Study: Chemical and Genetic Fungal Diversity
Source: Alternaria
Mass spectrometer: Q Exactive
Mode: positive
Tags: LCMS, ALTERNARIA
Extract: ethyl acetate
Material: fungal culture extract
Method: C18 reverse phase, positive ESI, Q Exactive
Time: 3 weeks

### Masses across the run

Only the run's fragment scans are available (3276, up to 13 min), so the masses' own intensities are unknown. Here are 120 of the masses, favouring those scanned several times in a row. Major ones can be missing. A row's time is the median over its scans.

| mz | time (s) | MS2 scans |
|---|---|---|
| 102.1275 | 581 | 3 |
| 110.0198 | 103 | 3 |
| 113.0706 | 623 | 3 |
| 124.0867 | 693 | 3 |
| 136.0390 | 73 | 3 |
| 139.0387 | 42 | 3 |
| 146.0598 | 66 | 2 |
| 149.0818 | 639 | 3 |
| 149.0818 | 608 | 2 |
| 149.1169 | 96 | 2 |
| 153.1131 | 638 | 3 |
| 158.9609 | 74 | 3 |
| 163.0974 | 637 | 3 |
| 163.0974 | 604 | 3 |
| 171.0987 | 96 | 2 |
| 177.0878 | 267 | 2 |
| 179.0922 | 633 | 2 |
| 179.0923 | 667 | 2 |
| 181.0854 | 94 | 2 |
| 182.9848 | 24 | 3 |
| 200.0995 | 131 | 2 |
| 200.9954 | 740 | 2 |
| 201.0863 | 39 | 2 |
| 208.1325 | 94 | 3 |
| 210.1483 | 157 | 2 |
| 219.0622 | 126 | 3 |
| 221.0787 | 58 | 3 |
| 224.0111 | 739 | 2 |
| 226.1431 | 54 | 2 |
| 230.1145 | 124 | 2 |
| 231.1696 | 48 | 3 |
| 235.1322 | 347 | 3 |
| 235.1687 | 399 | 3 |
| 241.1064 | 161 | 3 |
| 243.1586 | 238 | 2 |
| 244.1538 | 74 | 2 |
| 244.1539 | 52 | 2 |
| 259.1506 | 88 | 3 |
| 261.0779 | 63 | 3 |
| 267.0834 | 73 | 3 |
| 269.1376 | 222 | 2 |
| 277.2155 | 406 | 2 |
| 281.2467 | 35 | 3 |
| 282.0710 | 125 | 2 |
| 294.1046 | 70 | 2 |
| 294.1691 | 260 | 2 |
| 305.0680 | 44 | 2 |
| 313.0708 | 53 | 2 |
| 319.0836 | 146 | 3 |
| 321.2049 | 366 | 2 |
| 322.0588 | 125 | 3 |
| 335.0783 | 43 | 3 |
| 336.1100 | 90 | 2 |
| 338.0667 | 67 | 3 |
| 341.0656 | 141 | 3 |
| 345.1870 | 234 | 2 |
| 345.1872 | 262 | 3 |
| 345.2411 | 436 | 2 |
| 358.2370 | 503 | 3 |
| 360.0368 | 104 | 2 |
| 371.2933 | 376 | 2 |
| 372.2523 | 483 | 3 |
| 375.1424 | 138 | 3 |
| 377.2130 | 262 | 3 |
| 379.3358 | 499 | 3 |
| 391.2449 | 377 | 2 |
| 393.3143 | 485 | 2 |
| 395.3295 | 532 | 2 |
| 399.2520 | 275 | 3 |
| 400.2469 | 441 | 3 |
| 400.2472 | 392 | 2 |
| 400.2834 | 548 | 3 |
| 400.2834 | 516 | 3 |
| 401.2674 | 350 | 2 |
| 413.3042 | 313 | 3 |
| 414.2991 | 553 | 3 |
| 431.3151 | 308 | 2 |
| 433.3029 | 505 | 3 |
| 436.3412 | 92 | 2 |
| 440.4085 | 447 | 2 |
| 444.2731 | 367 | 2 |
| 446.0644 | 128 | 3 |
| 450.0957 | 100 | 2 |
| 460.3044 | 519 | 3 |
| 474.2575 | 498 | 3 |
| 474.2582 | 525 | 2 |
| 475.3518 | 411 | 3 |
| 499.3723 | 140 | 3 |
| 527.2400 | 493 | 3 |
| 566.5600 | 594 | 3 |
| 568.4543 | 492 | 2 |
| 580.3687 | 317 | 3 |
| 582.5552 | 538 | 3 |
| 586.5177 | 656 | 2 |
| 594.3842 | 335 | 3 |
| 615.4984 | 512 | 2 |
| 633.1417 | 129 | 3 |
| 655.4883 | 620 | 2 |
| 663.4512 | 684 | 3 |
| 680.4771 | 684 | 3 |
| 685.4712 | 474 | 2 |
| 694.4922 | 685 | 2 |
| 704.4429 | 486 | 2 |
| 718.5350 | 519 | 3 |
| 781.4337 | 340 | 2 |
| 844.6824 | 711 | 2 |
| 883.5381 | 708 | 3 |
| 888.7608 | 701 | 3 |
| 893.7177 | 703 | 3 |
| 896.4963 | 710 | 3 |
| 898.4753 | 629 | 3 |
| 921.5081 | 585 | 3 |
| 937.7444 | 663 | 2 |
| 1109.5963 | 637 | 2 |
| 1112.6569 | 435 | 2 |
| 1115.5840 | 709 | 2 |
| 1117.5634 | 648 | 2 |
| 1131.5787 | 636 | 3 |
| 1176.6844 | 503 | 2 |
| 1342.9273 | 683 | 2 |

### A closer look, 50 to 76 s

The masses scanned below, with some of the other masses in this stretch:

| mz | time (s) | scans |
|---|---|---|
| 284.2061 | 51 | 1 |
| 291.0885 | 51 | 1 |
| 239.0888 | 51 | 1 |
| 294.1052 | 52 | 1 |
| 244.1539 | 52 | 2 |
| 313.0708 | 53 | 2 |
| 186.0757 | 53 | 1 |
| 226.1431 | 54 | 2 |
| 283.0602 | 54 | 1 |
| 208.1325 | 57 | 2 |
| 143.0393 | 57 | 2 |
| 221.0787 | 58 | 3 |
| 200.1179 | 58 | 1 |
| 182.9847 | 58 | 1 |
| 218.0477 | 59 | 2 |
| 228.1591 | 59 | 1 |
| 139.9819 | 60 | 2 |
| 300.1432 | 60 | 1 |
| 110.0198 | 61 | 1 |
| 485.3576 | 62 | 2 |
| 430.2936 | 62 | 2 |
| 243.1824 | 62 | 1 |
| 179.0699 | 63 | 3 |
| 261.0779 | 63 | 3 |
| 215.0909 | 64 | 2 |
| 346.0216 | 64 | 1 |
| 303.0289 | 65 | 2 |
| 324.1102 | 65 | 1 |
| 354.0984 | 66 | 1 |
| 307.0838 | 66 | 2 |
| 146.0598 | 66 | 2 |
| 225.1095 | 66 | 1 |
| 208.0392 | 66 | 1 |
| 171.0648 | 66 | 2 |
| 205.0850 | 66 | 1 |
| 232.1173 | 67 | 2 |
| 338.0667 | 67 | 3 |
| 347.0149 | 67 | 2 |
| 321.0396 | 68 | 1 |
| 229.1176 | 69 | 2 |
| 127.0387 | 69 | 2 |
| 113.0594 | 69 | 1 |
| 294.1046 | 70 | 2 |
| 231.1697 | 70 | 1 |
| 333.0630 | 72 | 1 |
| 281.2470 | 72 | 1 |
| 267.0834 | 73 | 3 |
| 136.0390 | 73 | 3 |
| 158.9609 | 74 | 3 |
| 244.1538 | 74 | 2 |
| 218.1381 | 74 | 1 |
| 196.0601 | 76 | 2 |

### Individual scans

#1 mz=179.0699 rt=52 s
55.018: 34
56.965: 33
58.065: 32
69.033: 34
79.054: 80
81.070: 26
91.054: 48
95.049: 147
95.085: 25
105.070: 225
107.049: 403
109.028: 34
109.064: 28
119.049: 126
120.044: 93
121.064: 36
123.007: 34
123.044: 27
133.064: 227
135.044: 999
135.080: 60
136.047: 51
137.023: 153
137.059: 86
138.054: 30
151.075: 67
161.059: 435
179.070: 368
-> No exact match. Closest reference: Caffeic acid, O=C(O)C=Cc1ccc(O)c(O)c1 ([M+H-H2O]+ 163.0390), shifted by +16.0313 (+CH4). 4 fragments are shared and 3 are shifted. Ion formula C10H11O3+. The link is tentative.
Annotated peaks:
  79.054: C6H7+ loss of C4H4O3
  95.049: C6H7O+ loss of C4H4O2
  95.085: C7H11+ loss of C3O3
  105.070: C8H9+ loss of C2H2O3
  107.049: C7H7O+ loss of C3H4O2
  133.064: C9H9O+ loss of CH2O2
  135.044: C8H7O2+ loss of C2H4O
  151.075: C9H11O2+ loss of CO
  161.059: C10H9O2+ loss of H2O
  179.070: C10H11O3+ (precursor)

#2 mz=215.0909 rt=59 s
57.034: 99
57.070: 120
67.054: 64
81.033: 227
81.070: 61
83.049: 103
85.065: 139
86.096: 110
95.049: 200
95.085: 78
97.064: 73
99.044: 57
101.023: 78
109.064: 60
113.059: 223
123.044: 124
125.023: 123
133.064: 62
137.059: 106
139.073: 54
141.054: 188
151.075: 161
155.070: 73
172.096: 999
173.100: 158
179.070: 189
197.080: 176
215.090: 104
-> Precursor loses H2O to 197.080, 2 H2O to 179.070, CH2O2 + H2O to 151.075, C5H8O4 to 83.049. By mass alone: 155.070 C8H11O3+, 141.054 C7H9O3+, 125.023 C6H5O3+, 123.044 C7H7O2+, 113.059 C6H9O2+, 109.064 C7H9O+, 101.023 C4H5O3+, 99.044 C5H7O2+, 97.064 C6H9O+, 95.085 C7H11+, 95.049 C6H7O+, 85.065 C5H9O+, 83.049 C5H7O+, 81.070 C6H9+, 81.033 C5H5O+, 67.054 C5H7+, 57.070 C4H9+, 57.034 C3H5O+.

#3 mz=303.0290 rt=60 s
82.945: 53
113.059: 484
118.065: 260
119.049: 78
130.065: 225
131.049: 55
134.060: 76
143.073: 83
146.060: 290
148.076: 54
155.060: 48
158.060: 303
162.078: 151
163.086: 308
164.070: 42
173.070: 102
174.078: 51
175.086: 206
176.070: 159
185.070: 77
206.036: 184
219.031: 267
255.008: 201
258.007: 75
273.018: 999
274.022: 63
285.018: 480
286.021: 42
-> C12H13Cl2N2O3+; most likely C12H12Cl2N2O3 as [M+H]+. No structure assigned. (p = 0.92).
Annotated peaks:
  82.945: CHCl2+
  113.059: C6H9O2+ loss of C6H4Cl2N2O
  118.065: C8H8N+ loss of C4H5Cl2NO3
  119.049: C8H7O+ loss of C4H6Cl2N2O2
  130.065: C9H8N+ loss of C3H5Cl2NO3
  131.049: C9H7O+ loss of C3H6Cl2N2O2
  134.060: C8H8NO+ loss of C4H5Cl2NO2
  146.060: C9H8NO+ loss of C3H5Cl2NO2
  148.076: C9H10NO+ loss of C3H3Cl2NO2
  155.060: C10H7N2+
  158.060: C10H8NO+ loss of C2H5Cl2NO2
  162.078: C9H10N2O+•
  163.086: C9H11N2O+ loss of C3H2Cl2O2
  164.070: C9H10NO2+ loss of C3H3Cl2NO
  173.070: C10H9N2O+ loss of C2H4Cl2O2
  175.086: C10H11N2O+ loss of C2H2Cl2O2
  176.070: C10H10NO2+ loss of C2H3Cl2NO
  185.070: C11H9N2O+
  206.036: C11H9ClNO+ loss of CH4ClNO2
  219.031: C11H8ClN2O+
  255.008: C11H9Cl2N2O+ loss of CH4O2
  258.007: C11H10Cl2NO2+ loss of CH3NO
  273.018: C11H11Cl2N2O2+ loss of CH2O
  285.018: C12H11Cl2N2O2+ loss of H2O

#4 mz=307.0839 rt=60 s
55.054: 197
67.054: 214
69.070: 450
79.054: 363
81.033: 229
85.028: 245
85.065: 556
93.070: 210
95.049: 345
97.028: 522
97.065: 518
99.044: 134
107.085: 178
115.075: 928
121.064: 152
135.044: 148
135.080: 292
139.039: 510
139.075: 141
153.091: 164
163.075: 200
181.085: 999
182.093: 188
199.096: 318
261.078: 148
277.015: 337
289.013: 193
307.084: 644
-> Formula C12H18O7S ([M+H]+), rings plus double bonds: 4. No structure assigned.
Annotated peaks:
  55.054: C4H7+
  67.054: C5H7+
  69.070: C5H9+
  79.054: C6H7+
  81.033: C5H5O+
  85.028: C4H5O2+
  85.065: C5H9O+
  93.070: C7H9+
  95.049: C6H7O+
  97.028: C5H5O2+
  97.065: C6H9O+
  99.044: C5H7O2+
  107.085: C8H11+ loss of C4H8O7S
  115.075: C6H11O2+ loss of C6H8O5S
  121.064: C8H9O+ loss of C4H10O6S
  135.044: C8H7O2+
  135.080: C9H11O+ loss of C3H8O6S
  139.039: C7H7O3+ loss of C5H12O4S
  139.075: C8H11O2+ loss of C4H8O5S
  153.091: C9H13O2+ loss of C3H6O5S
  163.075: C10H11O2+
  181.085: C10H13O3+ loss of C2H6O4S
  182.093: C10H14O3+•
  199.096: C10H15O4+ loss of C2H4O3S
  261.078: C11H17O5S+ loss of CH2O2
  307.084: C12H19O7S+ (precursor)

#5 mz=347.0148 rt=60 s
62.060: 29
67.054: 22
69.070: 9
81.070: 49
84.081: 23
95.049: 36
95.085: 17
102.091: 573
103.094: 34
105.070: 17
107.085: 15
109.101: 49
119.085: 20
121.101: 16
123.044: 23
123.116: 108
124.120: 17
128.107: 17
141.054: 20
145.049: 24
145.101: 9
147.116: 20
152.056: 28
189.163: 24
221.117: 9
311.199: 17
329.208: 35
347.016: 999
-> By mass alone: 123.116 C9H15+, 109.101 C8H13+, 102.091 C5H12NO+, 95.049 C6H7O+, 81.070 C6H9+.

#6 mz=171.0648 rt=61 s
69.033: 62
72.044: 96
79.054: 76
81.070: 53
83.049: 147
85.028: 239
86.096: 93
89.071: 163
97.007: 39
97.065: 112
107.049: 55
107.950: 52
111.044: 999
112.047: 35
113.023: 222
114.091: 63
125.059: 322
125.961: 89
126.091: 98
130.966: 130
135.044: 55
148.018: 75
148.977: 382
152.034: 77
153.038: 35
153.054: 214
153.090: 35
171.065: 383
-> C8H11O4+; most likely C8H10O4 as [M+H]+. No structure assigned. (p = 0.83).
Annotated peaks:
  69.033: C4H5O+ loss of C4H6O3
  79.054: C6H7+ loss of C2H4O4
  81.070: C6H9+ loss of C2H2O4
  83.049: C5H7O+ loss of C3H4O3
  85.028: C4H5O2+ loss of C4H6O2
  97.065: C6H9O+ loss of C2H2O3
  107.049: C7H7O+ loss of CH2O2 + H2O
  111.044: C6H7O2+ loss of C2H4O2
  113.023: C5H5O3+ loss of C3H6O
  125.059: C7H9O2+ loss of CH2O2
  135.044: C8H7O2+ loss of 2 H2O
  153.054: C8H9O3+ loss of H2O
  171.065: C8H11O4+ (precursor)

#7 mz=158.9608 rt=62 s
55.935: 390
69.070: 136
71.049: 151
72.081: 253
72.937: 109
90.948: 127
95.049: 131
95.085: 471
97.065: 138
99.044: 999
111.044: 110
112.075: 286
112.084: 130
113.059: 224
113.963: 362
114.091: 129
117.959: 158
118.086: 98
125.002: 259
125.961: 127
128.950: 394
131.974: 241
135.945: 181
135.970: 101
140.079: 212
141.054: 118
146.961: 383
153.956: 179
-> Reads as iron adduct ion (FeC3H5NO3+). (p = 0.97)

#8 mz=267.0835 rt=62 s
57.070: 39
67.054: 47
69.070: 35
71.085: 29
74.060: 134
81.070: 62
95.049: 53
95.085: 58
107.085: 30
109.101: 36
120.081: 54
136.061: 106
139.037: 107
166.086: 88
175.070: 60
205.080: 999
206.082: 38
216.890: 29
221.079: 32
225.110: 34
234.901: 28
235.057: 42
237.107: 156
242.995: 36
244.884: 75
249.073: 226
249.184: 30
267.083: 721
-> C11H16NaO6+; most likely C11H16O6 as [M+Na]+. No structure assigned. Much of the strong signal is not assigned to this ion.

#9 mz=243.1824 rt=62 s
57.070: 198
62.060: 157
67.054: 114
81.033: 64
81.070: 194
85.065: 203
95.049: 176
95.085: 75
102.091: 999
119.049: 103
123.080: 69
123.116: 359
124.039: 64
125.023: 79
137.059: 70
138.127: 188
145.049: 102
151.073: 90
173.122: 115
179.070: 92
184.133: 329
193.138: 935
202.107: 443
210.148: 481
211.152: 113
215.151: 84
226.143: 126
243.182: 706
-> By mass alone: 138.127 C9H16N+, 123.116 C9H15+, 102.091 C5H12NO+, 95.085 C7H11+, 81.070 C6H9+, 67.054 C5H7+, 62.060 C2H8NO+, 57.070 C4H9+.

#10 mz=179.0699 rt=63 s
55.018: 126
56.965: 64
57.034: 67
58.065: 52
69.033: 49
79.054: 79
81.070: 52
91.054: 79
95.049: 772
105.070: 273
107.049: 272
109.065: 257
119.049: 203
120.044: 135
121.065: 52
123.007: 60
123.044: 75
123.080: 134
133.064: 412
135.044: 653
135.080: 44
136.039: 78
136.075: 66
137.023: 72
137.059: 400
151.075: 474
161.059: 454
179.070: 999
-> The ion is C10H11O3+. (p = 1.00).
Annotated peaks:
  55.018: C3H3O+ loss of C7H8O2
  57.034: C3H5O+ loss of C7H6O2
  69.033: C4H5O+ loss of C6H6O2
  79.054: C6H7+ loss of C4H4O3
  81.070: C6H9+ loss of C4H2O3
  91.054: C7H7+ loss of C3H4O3
  95.049: C6H7O+ loss of C4H4O2
  105.070: C8H9+ loss of C2H2O3
  107.049: C7H7O+ loss of C3H4O2
  109.065: C7H9O+ loss of C3H2O2
  119.049: C8H7O+ loss of C2H4O2
  121.065: C8H9O+ loss of C2H2O2
  123.044: C7H7O2+ loss of C3H4O
  123.080: C8H11O+ loss of C2O2
  133.064: C9H9O+ loss of CH2O2
  135.044: C8H7O2+ loss of C2H4O
  135.080: C9H11O+ loss of CO2
  137.023: C7H5O3+ loss of C3H6
  137.059: C8H9O2+ loss of C2H2O
  151.075: C9H11O2+ loss of CO
  161.059: C10H9O2+ loss of H2O
  179.070: C10H11O3+ (precursor)

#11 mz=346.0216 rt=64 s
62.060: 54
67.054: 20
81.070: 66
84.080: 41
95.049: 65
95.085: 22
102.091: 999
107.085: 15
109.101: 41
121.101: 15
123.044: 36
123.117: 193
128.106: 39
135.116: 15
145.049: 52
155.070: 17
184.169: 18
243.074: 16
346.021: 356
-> By mass alone: 145.049 C6H9O4+, 123.117 C9H15+, 102.091 C5H12NO+, 95.049 C6H7O+, 81.070 C6H9+, 62.060 C2H8NO+.

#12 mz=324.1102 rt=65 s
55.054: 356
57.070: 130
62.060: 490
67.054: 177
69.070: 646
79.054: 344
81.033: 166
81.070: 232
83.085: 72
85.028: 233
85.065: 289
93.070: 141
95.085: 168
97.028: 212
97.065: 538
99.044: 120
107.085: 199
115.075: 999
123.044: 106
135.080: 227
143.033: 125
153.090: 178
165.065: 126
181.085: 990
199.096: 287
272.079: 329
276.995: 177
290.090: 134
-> Appears at about the same time as scan 4, and together they fit one molecule, C12H18O7S, as [M+H]+ there and [M+NH4]+ here. Without that clue: Ranked ion formulas (unconfirmed): C12H22NO7S+ 0.88. If C12H22NO7S+: fragments: 272.079 C8H18NO7S+, 199.096 C10H15O4+, 181.085 C10H13O3+, 153.090 C9H13O2+, 143.033 C6H7O4+, 135.080 C9H11O+, 123.044 C7H7O2+, 115.075 C6H11O2+, 107.085 C8H11+, 99.044 C5H7O2+, 97.065 C6H9O+, 97.028 C5H5O2+, 95.085 C7H11+, 93.070 C7H9+, 85.065 C5H9O+, 85.028 C4H5O2+, 83.085 C6H11+, 81.070 C6H9+, 81.033 C5H5O+, 79.054 C6H7+, 69.070 C5H9+, 67.054 C5H7+, 62.060 C2H8NO+, 57.070 C4H9+, 55.054 C4H7+.

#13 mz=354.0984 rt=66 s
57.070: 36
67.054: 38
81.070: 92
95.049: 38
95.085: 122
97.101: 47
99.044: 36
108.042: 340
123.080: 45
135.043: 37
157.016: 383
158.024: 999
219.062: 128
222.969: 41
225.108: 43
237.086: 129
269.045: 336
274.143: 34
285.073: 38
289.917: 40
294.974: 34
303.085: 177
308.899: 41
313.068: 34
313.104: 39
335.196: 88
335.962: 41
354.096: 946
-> By mass alone: 95.085 C7H11+, 81.070 C6H9+.

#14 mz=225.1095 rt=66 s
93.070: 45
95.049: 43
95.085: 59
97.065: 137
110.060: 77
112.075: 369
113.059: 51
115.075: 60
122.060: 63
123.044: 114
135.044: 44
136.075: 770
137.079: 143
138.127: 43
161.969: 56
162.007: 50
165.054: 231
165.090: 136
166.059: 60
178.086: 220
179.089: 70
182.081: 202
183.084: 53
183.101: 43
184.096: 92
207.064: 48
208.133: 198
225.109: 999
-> Best ion formula, uncertain: C10H18NaO4+. This scan alone may not settle the call. Much of the strong signal is not assigned to this ion.

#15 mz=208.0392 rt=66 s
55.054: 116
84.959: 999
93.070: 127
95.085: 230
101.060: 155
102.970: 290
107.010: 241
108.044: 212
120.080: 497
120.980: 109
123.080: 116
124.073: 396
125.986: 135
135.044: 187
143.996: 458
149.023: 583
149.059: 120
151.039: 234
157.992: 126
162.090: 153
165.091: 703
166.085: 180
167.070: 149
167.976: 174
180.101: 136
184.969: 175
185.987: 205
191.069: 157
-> By mass alone: 55.054 C4H7+.

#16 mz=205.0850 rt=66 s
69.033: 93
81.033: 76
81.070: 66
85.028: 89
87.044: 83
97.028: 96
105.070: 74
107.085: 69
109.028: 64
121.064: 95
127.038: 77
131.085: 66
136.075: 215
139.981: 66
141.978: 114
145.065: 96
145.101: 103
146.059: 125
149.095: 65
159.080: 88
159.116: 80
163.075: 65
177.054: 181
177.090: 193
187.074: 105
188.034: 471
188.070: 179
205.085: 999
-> The ion is C12H13O3+. This scan alone may not settle the call. (p = 0.96).
Annotated peaks:
  69.033: C4H5O+ loss of C8H8O2
  81.033: C5H5O+ loss of C7H8O2
  81.070: C6H9+ loss of C6H4O3
  85.028: C4H5O2+ loss of C8H8O
  87.044: C4H7O2+ loss of C8H6O
  97.028: C5H5O2+ loss of C7H8O
  105.070: C8H9+ loss of C4H4O3
  107.085: C8H11+ loss of C4H2O3
  109.028: C6H5O2+ loss of C6H8O
  121.064: C8H9O+ loss of C4H4O2
  127.038: C6H7O3+ loss of C6H6
  131.085: C10H11+ loss of C2H2O3
  145.065: C10H9O+ loss of C2H4O2
  149.095: C10H13O+ loss of C2O2
  159.080: C11H11O+ loss of CH2O2
  163.075: C10H11O2+ loss of C2H2O
  177.054: C10H9O3+ loss of C2H4
  177.090: C11H13O2+ loss of CO
  205.085: C12H13O3+ (precursor)

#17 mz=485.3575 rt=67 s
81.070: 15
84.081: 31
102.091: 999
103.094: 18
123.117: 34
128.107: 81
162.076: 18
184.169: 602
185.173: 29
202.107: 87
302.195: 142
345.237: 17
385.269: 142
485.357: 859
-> C26H49N2O6+; most likely C26H48N2O6 as [M+H]+. No structure assigned. (p = 0.99).
Candidates for C26H48N2O6 [M+H]+, with the chance of each:
  CC1(C)CC(OC(=O)CCC(=O)OC2CC(C)(C)N(CCO)C(C)(C)C2)CC(C)(C)N1CCO 49%
  CCON1C(C)(C)CC(OC(=O)CCC(=O)OC2CC(C)(C)N(OCC)C(C)(C)C2)CC1(C)C 5%
  none of these 46%
Annotated peaks:
  102.091: C5H12NO+
  128.107: C7H14NO+
  184.169: C11H22NO+
  202.107: C9H16NO4+
  302.195: C15H28NO5+ loss of C11H21NO
  385.269: C20H37N2O5+ loss of C6H12O
  485.357: C26H49N2O6+ (precursor)

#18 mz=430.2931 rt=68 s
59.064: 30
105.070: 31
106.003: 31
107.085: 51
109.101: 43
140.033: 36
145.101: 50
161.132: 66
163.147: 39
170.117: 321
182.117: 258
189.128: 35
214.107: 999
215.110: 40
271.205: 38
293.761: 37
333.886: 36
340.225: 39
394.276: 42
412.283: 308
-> C26H39NO4, [M+H]+: CCC(C)c1c(O)c(C(=O)C2C3C(C)CC(C)CC3C=CC2C2(C)OC2C)c(O)n1C or an isomer (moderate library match).
Annotated peaks:
  105.070: C8H9+
  107.085: C8H11+
  109.101: C8H13+
  140.033: C6H6NO3+
  145.101: C11H13+
  161.132: C12H17+
  163.147: C12H19+
  170.117: C9H16NO2+
  182.117: C10H16NO2+
  189.128: C13H17O+
  214.107: C10H16NO4+
  412.283: C26H38NO3+ loss of H2O

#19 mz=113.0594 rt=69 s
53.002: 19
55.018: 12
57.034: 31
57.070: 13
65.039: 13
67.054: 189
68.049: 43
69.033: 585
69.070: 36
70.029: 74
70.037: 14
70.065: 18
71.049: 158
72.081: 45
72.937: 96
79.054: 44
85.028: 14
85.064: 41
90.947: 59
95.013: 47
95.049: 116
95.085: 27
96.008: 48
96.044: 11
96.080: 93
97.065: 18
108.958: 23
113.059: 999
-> The ion is C6H9O2+. (p = 1.00).
Candidates for C6H10O3 [M+H-H2O]+, with the chance of each:
  (Hydroxyethyl)methacrylate, C=C(C)C(=O)OCCO 14%
  none of these 86%
Annotated peaks:
  57.034: C3H5O+ loss of C3H4O
  67.054: C5H7+ loss of CH2O2
  69.033: C4H5O+ loss of C2H4O
  69.070: C5H9+ loss of CO2
  71.049: C4H7O+ loss of C2H2O
  85.064: C5H9O+ loss of CO
  95.049: C6H7O+ loss of H2O
  113.059: C6H9O2+ (precursor)

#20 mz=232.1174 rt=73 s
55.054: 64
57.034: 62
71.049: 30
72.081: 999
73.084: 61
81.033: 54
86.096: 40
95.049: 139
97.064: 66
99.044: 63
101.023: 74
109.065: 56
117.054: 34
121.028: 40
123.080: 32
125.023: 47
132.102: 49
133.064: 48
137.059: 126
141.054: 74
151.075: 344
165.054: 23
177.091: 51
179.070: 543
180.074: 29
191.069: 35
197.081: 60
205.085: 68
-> The ion is C10H18NO5+. (p = 1.00).
Annotated peaks:
  55.054: C4H7+ loss of C6H11NO5
  57.034: C3H5O+ loss of C7H13NO4
  81.033: C5H5O+ loss of C5H13NO4
  95.049: C6H7O+ loss of C4H11NO4
  97.064: C6H9O+ loss of C4H9NO4
  99.044: C5H7O2+ loss of C5H11NO3
  101.023: C4H5O3+ loss of C6H13NO2
  109.065: C7H9O+ loss of C3H9NO4
  121.028: C7H5O2+
  125.023: C6H5O3+
  133.064: C9H9O+
  137.059: C8H9O2+
  141.054: C7H9O3+ loss of C3H9NO2
  151.075: C9H11O2+
  179.070: C10H11O3+ loss of 2 H2O + NH3
  197.081: C10H13O4+ loss of H2O + NH3

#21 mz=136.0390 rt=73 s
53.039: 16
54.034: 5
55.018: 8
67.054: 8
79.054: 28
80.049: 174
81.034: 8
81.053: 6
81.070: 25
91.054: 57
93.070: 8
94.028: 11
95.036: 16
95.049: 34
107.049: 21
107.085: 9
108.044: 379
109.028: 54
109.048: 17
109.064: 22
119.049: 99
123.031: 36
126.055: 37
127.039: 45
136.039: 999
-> The ion is C7H6NO2+. May be an in-source fragment. (p = 0.99).
Annotated peaks:
  53.039: C4H5+ loss of C3HNO2
  80.049: C5H6N+ loss of C2O2
  108.044: C6H6NO+ loss of CO
  109.028: C6H5O2+ loss of HCN
  136.039: C7H6NO2+ (precursor)

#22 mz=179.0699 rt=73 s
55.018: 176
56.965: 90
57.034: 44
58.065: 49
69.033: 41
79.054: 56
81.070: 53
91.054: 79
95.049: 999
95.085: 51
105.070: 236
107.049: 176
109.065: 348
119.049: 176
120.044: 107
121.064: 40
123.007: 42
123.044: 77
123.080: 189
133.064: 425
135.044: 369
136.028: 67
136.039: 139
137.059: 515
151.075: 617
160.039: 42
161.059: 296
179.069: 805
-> The ion is C10H11O3+. (p = 1.00).
Annotated peaks:
  55.018: C3H3O+ loss of C7H8O2
  57.034: C3H5O+ loss of C7H6O2
  69.033: C4H5O+ loss of C6H6O2
  79.054: C6H7+ loss of C4H4O3
  81.070: C6H9+ loss of C4H2O3
  91.054: C7H7+ loss of C3H4O3
  95.049: C6H7O+ loss of C4H4O2
  95.085: C7H11+ loss of C3O3
  105.070: C8H9+ loss of C2H2O3
  107.049: C7H7O+ loss of C3H4O2
  109.065: C7H9O+ loss of C3H2O2
  119.049: C8H7O+ loss of C2H4O2
  121.064: C8H9O+ loss of C2H2O2
  123.044: C7H7O2+ loss of C3H4O
  123.080: C8H11O+ loss of C2O2
  133.064: C9H9O+ loss of CH2O2
  135.044: C8H7O2+ loss of C2H4O
  137.059: C8H9O2+ loss of C2H2O
  151.075: C9H11O2+ loss of CO
  161.059: C10H9O2+ loss of H2O
  179.069: C10H11O3+ (precursor)

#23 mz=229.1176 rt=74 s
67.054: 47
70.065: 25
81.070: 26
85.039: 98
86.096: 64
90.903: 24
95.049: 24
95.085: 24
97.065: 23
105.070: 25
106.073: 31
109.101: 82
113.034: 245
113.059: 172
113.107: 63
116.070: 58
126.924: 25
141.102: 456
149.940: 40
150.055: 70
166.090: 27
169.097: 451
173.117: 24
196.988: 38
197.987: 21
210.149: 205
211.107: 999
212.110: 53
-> C10H17N2O4+; most likely C10H16N2O4 as [M+H]+. No structure assigned. (p = 0.96). Class: Carboxylic acids and derivatives.
Candidates for C10H16N2O4 [M+H]+, with the chance of each:
  CC(C)CC1NC(=O)C(CC(=O)O)NC1=O 23%
  none of these 77%
Annotated peaks:
  67.054: C5H7+ loss of C5H10N2O4
  85.039: C3H5N2O+ loss of C7H12O3
  86.096: C5H12N+ loss of C5H5NO4
  109.101: C8H13+ loss of C2H4N2O4
  113.034: C4H5N2O2+ loss of C6H12O2
  113.059: C6H9O2+ loss of C4H8N2O2
  113.107: C6H13N2+ loss of C4H4O4
  116.070: C5H10NO2+ loss of C5H7NO2
  141.102: C7H13N2O+ loss of C3H4O3
  150.055: C8H8NO2+
  169.097: C8H13N2O2+ loss of C2H4O2
  211.107: C10H15N2O3+ loss of H2O

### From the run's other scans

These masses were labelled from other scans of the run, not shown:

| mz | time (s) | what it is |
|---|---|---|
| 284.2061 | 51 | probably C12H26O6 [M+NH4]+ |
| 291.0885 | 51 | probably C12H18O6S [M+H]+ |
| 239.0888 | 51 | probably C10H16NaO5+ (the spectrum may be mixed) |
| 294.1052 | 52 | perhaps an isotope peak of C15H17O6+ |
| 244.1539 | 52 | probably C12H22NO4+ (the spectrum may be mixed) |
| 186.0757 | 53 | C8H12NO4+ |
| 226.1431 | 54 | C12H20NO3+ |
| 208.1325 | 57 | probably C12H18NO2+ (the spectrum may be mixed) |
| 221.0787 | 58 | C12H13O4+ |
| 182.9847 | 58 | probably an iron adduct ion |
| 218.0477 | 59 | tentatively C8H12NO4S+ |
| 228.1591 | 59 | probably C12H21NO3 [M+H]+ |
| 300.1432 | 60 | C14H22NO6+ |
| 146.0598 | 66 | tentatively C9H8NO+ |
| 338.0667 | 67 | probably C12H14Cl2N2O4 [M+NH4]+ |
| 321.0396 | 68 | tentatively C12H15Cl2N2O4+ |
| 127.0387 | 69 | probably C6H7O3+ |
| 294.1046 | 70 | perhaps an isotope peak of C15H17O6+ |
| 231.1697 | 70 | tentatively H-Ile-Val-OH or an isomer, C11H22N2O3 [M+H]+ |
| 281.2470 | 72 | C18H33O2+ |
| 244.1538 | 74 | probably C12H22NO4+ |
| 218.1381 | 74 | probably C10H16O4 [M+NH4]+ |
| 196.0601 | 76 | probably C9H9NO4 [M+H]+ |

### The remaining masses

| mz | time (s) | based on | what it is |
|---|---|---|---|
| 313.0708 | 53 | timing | probably [M+Na]+ of the molecule that gives 291.0885 (C12H18O6S) |
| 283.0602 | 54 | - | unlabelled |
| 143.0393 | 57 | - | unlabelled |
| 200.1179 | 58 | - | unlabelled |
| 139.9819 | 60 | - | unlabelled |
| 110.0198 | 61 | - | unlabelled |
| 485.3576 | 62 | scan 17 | probably C26H48N2O6 [M+H]+ |
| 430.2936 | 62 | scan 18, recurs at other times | tentatively CCC(C)c1c(O)c(C(=O)C2C3C(C)CC(C)CC3C=CC2C2(C)OC2C)c(O)n1C or an isomer, C26H39NO4 [M+H]+ (perhaps background, or a peak's tail) |
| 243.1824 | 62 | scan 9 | unlabelled |
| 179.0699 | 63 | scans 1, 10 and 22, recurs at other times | C10H11O3+ (perhaps background, or a peak's tail) |
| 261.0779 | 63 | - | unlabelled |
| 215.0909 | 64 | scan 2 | unlabelled |
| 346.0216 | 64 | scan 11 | unlabelled |
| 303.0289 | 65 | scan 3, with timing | probably [M+H-H2O]+ of the molecule that gives 338.0667 (C12H14Cl2N2O4) |
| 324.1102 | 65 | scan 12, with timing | probably [M+NH4]+ of the molecule that gives 307.0838 (C12H18O7S) |
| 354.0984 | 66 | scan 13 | unlabelled |
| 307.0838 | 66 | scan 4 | probably C12H18O7S [M+H]+ |
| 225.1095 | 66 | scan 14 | tentatively C10H18NaO4+ (the spectrum may be mixed) |
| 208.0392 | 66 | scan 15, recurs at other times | unlabelled (perhaps background, or a peak's tail) |
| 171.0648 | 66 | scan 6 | probably C8H10O4 [M+H]+ |
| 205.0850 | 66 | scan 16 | probably C12H13O3+ |
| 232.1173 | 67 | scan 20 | C10H18NO5+ |
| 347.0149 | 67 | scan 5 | unlabelled |
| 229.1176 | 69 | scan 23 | probably C10H16N2O4 [M+H]+ |
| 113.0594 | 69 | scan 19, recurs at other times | C6H9O2+ (perhaps background, or a peak's tail) |
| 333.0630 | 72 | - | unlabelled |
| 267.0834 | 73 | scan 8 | probably C11H16O6 [M+Na]+ (the spectrum may be mixed) |
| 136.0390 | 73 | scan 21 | C7H6NO2+ |
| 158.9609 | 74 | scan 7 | probably an iron adduct ion |

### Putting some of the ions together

- At 51 s, 2 masses probably come from one molecule, C12H18O6S: 291.0885 [M+H]+ and 313.0708 [M+Na]+.
- At 66 s, 2 masses probably come from one molecule, C12H18O7S: 307.0838 [M+H]+ and 324.1102 [M+NH4]+.
- At 67 s, 2 masses probably come from one molecule, C12H14Cl2N2O4: 338.0667 [M+NH4]+ and 303.0289 [M+H-H2O]+.